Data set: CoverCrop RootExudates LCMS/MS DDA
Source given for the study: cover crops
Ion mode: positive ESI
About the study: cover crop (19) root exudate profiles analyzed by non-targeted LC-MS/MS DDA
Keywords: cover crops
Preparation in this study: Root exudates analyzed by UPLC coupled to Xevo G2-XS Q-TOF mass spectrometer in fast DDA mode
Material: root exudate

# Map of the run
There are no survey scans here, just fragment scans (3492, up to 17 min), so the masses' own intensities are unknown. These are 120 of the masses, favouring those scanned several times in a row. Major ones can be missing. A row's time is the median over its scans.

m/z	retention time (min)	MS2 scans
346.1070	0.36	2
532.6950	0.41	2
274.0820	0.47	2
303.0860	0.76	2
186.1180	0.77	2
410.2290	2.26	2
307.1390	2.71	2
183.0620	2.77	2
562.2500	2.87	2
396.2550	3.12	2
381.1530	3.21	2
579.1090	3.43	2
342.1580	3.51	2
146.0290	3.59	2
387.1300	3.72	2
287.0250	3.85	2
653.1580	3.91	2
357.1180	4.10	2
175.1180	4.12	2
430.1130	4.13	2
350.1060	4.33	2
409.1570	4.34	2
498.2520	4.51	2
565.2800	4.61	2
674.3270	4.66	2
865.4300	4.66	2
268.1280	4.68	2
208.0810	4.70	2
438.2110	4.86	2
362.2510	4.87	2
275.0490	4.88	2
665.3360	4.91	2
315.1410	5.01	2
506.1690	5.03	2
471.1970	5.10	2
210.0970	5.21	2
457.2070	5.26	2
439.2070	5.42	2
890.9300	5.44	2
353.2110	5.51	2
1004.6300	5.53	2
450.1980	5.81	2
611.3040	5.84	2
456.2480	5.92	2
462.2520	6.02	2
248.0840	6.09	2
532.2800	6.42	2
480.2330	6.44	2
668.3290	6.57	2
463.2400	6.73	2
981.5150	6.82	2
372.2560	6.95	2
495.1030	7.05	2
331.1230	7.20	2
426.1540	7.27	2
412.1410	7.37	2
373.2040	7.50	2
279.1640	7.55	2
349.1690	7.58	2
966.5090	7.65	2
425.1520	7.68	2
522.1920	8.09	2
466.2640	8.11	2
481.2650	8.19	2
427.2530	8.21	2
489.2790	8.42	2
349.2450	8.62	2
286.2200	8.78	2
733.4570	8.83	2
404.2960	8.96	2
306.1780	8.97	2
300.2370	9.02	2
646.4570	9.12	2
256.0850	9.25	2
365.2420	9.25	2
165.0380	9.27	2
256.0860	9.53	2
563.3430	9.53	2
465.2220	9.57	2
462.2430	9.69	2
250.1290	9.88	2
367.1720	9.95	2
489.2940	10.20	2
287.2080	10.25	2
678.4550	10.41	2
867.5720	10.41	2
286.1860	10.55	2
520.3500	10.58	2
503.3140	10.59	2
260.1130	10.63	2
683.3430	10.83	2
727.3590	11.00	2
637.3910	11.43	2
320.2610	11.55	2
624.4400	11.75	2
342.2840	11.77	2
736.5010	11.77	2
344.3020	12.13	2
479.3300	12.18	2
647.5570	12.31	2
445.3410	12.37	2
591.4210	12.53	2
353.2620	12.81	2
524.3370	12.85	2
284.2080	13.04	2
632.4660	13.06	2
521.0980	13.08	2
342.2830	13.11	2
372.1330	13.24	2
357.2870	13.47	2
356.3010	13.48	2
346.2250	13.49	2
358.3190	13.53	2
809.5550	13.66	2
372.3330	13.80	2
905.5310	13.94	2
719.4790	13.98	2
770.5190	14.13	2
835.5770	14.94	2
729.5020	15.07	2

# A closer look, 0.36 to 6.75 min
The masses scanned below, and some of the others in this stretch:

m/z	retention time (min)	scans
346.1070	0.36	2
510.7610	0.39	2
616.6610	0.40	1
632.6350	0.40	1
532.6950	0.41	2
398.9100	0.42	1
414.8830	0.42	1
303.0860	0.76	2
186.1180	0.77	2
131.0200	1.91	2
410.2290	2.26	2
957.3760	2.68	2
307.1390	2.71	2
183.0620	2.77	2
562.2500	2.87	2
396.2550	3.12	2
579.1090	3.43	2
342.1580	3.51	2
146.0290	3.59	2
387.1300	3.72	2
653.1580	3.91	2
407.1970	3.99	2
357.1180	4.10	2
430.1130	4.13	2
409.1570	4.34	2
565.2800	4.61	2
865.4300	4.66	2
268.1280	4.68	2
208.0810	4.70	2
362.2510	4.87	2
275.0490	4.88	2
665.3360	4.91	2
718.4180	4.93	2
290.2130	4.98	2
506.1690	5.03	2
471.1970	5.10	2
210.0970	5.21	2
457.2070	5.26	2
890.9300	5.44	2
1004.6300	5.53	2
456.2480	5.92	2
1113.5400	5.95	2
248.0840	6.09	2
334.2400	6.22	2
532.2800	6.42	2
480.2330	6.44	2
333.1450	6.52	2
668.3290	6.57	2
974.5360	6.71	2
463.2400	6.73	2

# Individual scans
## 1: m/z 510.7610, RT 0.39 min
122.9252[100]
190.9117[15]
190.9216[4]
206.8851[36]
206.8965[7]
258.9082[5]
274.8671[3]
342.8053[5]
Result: Likely inorganic or metal-containing ion. Estimated probability 0.80.

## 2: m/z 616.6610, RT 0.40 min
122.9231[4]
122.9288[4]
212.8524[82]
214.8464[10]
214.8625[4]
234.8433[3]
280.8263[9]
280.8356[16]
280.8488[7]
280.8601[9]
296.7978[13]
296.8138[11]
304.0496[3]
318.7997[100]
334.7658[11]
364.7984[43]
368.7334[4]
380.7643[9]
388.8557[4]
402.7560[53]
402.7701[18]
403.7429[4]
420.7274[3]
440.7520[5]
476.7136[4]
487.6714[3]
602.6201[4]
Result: Likely inorganic or metal-containing ion. Estimated probability 0.65.

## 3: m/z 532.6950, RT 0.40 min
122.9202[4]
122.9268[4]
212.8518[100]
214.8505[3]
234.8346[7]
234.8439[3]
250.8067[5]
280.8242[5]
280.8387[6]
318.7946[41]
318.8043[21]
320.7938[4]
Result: Likely inorganic or metal-containing ion. Estimated probability 0.65.

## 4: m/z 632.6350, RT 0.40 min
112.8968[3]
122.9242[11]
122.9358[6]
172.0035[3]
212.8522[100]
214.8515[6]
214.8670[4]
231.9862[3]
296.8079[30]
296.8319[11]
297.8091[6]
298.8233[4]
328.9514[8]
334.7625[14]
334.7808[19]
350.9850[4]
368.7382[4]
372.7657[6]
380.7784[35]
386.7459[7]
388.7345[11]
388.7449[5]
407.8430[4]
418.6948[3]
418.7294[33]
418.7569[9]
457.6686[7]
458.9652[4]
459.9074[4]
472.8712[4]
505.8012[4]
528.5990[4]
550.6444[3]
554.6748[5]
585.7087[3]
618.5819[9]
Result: Likely inorganic or metal-containing ion. Estimated probability 0.65.

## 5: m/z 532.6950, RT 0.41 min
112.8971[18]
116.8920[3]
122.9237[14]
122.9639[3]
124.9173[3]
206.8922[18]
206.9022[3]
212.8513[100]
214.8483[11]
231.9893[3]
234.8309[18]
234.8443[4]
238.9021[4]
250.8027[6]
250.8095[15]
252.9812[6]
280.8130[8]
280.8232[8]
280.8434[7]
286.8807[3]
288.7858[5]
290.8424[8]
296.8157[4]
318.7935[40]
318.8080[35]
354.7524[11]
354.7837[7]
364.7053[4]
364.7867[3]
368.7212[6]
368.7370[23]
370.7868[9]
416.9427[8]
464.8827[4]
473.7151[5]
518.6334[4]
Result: Likely inorganic or metal-containing ion. Estimated probability 0.65.

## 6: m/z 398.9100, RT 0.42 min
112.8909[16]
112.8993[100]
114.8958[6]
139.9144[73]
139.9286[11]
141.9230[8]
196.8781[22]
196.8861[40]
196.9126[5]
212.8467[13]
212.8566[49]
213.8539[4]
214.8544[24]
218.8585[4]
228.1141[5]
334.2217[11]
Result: Likely inorganic or metal-containing ion. Estimated probability 0.65.

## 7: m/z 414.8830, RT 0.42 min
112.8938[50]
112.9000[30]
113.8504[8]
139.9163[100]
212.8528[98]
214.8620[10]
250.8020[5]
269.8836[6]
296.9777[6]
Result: Likely inorganic or metal-containing ion. Estimated probability 0.65.

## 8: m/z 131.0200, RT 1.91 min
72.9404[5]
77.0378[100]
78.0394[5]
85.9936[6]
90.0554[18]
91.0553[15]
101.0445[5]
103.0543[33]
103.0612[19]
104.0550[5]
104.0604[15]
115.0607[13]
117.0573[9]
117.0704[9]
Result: Tentative composition C2H3N4O3+. Some main peaks are unassigned, so the spectrum may be mixed.

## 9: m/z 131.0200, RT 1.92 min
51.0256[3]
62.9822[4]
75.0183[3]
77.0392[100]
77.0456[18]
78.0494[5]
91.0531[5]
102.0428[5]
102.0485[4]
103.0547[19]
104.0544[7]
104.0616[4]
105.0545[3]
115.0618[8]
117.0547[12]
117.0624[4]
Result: Tentative composition C2H3N4O3+. Some main peaks are unassigned, so the spectrum may be mixed.

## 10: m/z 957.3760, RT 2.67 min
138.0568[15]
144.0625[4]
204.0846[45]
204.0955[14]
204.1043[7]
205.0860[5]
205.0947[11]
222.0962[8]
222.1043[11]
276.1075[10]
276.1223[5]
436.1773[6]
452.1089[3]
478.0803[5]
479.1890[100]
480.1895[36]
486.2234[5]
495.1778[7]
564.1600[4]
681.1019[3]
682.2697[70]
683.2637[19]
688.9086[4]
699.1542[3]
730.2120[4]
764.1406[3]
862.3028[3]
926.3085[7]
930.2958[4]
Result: Tentative composition C38H61N4O24+. Estimated probability 0.56.
Peaks:
- 222.0962 C8H16NO6+
- 276.1075 C11H18NO7+
- 276.1223 C15H18NO4+

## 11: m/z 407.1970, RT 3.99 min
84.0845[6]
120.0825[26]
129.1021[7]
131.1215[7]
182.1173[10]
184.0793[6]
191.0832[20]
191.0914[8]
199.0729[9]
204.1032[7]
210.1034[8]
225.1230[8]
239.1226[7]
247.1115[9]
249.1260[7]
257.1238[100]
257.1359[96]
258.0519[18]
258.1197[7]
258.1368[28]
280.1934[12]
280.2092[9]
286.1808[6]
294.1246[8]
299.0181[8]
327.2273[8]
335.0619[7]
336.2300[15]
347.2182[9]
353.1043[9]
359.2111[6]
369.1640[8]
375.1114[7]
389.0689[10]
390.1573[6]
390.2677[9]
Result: Tentative composition C16H31N4O6S+. This spectrum alone may not be enough to confirm it. Estimated probability 0.61.
Possible structures for C16H30N4O6S [M+H]+ (probability):
- Lys-Glu-Met, CSCCC(NC(=O)C(CCC(=O)O)NC(=O)C(N)CCCCN)C(=O)O (33%)
- not listed (67%)
Peaks:
- 129.1021 C6H13N2O+
- 182.1173 C10H16NO2+
- 184.0793 C9H14NOS+
- 204.1032 C12H14NO2+
- 210.1034 C13H12N3+
- 225.1230 C11H17N2O3+ (C5H14N2O3S lost)
- 247.1115 C10H19N2O3S+ (C6H12N2O3 lost)
- 249.1260 C10H21N2O3S+ (C6H10N2O3 lost)
- 257.1238 C10H17N4O4+ (C6H14O2S lost)
- 280.1934 C13H30NO3S+ (C3HN3O3 lost)
- 280.2092 C13H30NO5+ (C3HN3OS lost)
- 286.1808 C15H28NO2S+ (CH3N3O4 lost)
- 347.2182 C16H31N2O6+ (N2S lost)

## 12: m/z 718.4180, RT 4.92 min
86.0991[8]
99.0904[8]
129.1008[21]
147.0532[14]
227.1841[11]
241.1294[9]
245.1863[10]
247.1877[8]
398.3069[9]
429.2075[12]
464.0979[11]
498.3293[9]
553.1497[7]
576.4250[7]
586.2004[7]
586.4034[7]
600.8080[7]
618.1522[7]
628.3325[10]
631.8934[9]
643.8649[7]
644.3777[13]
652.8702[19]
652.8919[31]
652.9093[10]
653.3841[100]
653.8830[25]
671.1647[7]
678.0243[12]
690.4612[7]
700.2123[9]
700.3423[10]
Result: Tentative composition C30H65NNaO16+. This ion alone may not settle the call.

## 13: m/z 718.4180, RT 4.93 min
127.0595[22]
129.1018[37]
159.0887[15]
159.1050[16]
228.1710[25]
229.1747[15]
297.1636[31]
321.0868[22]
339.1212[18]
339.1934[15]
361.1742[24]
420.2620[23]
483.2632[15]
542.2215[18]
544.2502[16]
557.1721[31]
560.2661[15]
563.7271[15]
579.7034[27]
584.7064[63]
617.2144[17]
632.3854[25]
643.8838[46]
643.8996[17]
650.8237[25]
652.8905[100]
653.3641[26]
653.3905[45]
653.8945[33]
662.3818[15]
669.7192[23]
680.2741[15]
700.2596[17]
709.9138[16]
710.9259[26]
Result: Tentative composition C30H65NNaO16+. This ion alone may not settle the call.

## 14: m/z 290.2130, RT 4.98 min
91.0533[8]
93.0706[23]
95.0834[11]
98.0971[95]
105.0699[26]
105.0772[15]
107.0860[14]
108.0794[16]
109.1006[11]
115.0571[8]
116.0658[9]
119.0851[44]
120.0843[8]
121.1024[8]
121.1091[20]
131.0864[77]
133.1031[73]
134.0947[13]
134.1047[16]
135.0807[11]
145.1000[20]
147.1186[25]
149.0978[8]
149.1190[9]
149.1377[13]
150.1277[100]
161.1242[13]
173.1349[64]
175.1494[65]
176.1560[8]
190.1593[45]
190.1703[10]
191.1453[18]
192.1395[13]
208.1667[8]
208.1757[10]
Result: Tentative composition C18H28NO2+. Estimated probability 0.54.
Peaks:
- 91.0533 C7H7+ (C11H21NO2 lost)
- 93.0706 C7H9+ (C11H19NO2 lost)
- 98.0971 C6H12N+ (C12H16O2 lost)
- 105.0699 C8H9+ (C10H19NO2 lost)
- 107.0860 C8H11+ (C10H17NO2 lost)
- 108.0794 C7H10N+ (C11H18O2 lost)
- 109.1006 C8H13+ (C10H15NO2 lost)
- 119.0851 C9H11+ (C9H17NO2 lost)
- 121.1024 C9H13+ (C9H15NO2 lost)
- 131.0864 C10H11+ (C8H17NO2 lost)
- 135.0807 C9H11O+ (C9H17NO lost)
- 145.1000 C11H13+ (C7H15NO2 lost)
- 150.1277 C10H16N+ (C8H12O2 lost)
- 175.1494 C13H19+ (C5H9NO2 lost)
- 190.1593 C13H20N+ (C5H8O2 lost)
- 192.1395 C12H18NO+ (C6H10O lost)

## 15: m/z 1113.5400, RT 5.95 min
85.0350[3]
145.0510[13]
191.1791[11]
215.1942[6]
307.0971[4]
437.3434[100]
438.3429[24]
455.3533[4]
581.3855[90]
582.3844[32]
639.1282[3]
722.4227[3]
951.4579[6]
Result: Tentative composition C55H85O23+. Some main peaks are unassigned, so the spectrum may be mixed.

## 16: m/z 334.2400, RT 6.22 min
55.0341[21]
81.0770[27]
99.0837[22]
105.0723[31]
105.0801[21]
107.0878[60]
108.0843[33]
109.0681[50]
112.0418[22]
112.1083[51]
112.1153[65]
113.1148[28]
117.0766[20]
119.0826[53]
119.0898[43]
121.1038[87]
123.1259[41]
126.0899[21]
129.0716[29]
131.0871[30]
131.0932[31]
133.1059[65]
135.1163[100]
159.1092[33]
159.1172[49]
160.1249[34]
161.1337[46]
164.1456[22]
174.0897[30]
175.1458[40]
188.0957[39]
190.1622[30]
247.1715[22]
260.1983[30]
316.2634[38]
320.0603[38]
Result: Tentative composition C20H32NO3+. Some main peaks are unassigned, so the spectrum may be mixed.

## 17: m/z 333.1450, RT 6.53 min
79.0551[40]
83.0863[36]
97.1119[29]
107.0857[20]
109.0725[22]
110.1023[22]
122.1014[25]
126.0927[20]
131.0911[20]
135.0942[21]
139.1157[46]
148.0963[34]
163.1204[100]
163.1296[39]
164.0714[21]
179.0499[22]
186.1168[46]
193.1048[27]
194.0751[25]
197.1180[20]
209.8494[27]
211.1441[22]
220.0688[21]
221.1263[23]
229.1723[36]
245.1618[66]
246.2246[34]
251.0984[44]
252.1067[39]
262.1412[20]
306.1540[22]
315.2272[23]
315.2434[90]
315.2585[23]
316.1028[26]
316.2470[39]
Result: Tentative composition C17H21N2O5+. This spectrum alone may not be enough to confirm it.

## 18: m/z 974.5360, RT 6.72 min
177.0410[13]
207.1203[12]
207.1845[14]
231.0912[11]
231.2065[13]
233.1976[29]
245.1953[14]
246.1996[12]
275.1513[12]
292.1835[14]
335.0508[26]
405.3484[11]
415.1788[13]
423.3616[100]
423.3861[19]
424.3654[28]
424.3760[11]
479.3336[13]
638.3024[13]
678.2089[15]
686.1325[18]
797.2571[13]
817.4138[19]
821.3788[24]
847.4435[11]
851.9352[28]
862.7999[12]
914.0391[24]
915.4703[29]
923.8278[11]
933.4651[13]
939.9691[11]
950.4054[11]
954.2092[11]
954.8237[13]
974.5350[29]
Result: Tentative composition C48H80NO19+. This ion alone may not settle the call. Estimated probability 0.72.
Peaks:
- 177.0410 C6H9O6+
- 405.3484 C30H45+
- 423.3616 C30H47O+
- 424.3760 C26H50NO3+
- 638.3024 C28H48NO15+
- 817.4138 C40H65O17+ (C8H15NO2 lost)
- 821.3788 C38H61O19+ (C10H19N lost)
- 847.4435 C45H67O15+
- 974.5350 C48H80NO19+ (precursor)

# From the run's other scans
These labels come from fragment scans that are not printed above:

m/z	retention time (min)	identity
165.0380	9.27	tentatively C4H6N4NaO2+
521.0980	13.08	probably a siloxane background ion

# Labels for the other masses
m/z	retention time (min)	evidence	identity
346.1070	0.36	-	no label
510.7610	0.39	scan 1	probably an inorganic or metal-containing ion
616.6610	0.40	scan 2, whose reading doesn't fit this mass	no label
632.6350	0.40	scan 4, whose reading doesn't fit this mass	no label
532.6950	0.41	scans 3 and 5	probably an inorganic or metal-containing ion
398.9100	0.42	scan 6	probably an inorganic or metal-containing ion
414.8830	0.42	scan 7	probably an inorganic or metal-containing ion
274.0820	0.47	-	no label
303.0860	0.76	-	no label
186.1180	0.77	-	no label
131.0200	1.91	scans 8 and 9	tentatively C2H3N4O3+ (the spectrum may be mixed)
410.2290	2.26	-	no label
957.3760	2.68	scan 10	tentatively C38H61N4O24+
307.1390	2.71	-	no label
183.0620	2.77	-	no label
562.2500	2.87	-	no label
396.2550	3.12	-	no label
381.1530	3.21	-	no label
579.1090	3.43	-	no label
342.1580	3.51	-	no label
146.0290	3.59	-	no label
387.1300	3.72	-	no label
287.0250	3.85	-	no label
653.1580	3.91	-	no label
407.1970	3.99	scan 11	tentatively C16H31N4O6S+
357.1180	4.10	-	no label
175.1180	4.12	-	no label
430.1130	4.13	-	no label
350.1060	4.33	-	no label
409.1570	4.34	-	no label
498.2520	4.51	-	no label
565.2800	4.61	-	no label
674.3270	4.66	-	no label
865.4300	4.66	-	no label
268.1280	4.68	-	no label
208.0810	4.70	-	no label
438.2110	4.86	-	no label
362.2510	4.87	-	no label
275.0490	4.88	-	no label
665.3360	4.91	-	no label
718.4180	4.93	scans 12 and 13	tentatively C30H65NNaO16+
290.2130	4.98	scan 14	tentatively C18H28NO2+
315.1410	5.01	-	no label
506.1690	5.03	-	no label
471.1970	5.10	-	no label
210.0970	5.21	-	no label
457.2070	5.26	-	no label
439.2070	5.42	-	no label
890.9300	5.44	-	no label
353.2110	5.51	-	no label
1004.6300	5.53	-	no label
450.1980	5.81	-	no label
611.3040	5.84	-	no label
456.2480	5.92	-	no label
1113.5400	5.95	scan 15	tentatively C55H85O23+ (the spectrum may be mixed)
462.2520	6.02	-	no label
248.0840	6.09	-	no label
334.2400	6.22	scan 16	tentatively C20H32NO3+ (the spectrum may be mixed)
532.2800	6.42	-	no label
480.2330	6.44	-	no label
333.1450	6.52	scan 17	tentatively C17H21N2O5+
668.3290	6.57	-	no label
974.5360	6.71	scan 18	tentatively C48H80NO19+
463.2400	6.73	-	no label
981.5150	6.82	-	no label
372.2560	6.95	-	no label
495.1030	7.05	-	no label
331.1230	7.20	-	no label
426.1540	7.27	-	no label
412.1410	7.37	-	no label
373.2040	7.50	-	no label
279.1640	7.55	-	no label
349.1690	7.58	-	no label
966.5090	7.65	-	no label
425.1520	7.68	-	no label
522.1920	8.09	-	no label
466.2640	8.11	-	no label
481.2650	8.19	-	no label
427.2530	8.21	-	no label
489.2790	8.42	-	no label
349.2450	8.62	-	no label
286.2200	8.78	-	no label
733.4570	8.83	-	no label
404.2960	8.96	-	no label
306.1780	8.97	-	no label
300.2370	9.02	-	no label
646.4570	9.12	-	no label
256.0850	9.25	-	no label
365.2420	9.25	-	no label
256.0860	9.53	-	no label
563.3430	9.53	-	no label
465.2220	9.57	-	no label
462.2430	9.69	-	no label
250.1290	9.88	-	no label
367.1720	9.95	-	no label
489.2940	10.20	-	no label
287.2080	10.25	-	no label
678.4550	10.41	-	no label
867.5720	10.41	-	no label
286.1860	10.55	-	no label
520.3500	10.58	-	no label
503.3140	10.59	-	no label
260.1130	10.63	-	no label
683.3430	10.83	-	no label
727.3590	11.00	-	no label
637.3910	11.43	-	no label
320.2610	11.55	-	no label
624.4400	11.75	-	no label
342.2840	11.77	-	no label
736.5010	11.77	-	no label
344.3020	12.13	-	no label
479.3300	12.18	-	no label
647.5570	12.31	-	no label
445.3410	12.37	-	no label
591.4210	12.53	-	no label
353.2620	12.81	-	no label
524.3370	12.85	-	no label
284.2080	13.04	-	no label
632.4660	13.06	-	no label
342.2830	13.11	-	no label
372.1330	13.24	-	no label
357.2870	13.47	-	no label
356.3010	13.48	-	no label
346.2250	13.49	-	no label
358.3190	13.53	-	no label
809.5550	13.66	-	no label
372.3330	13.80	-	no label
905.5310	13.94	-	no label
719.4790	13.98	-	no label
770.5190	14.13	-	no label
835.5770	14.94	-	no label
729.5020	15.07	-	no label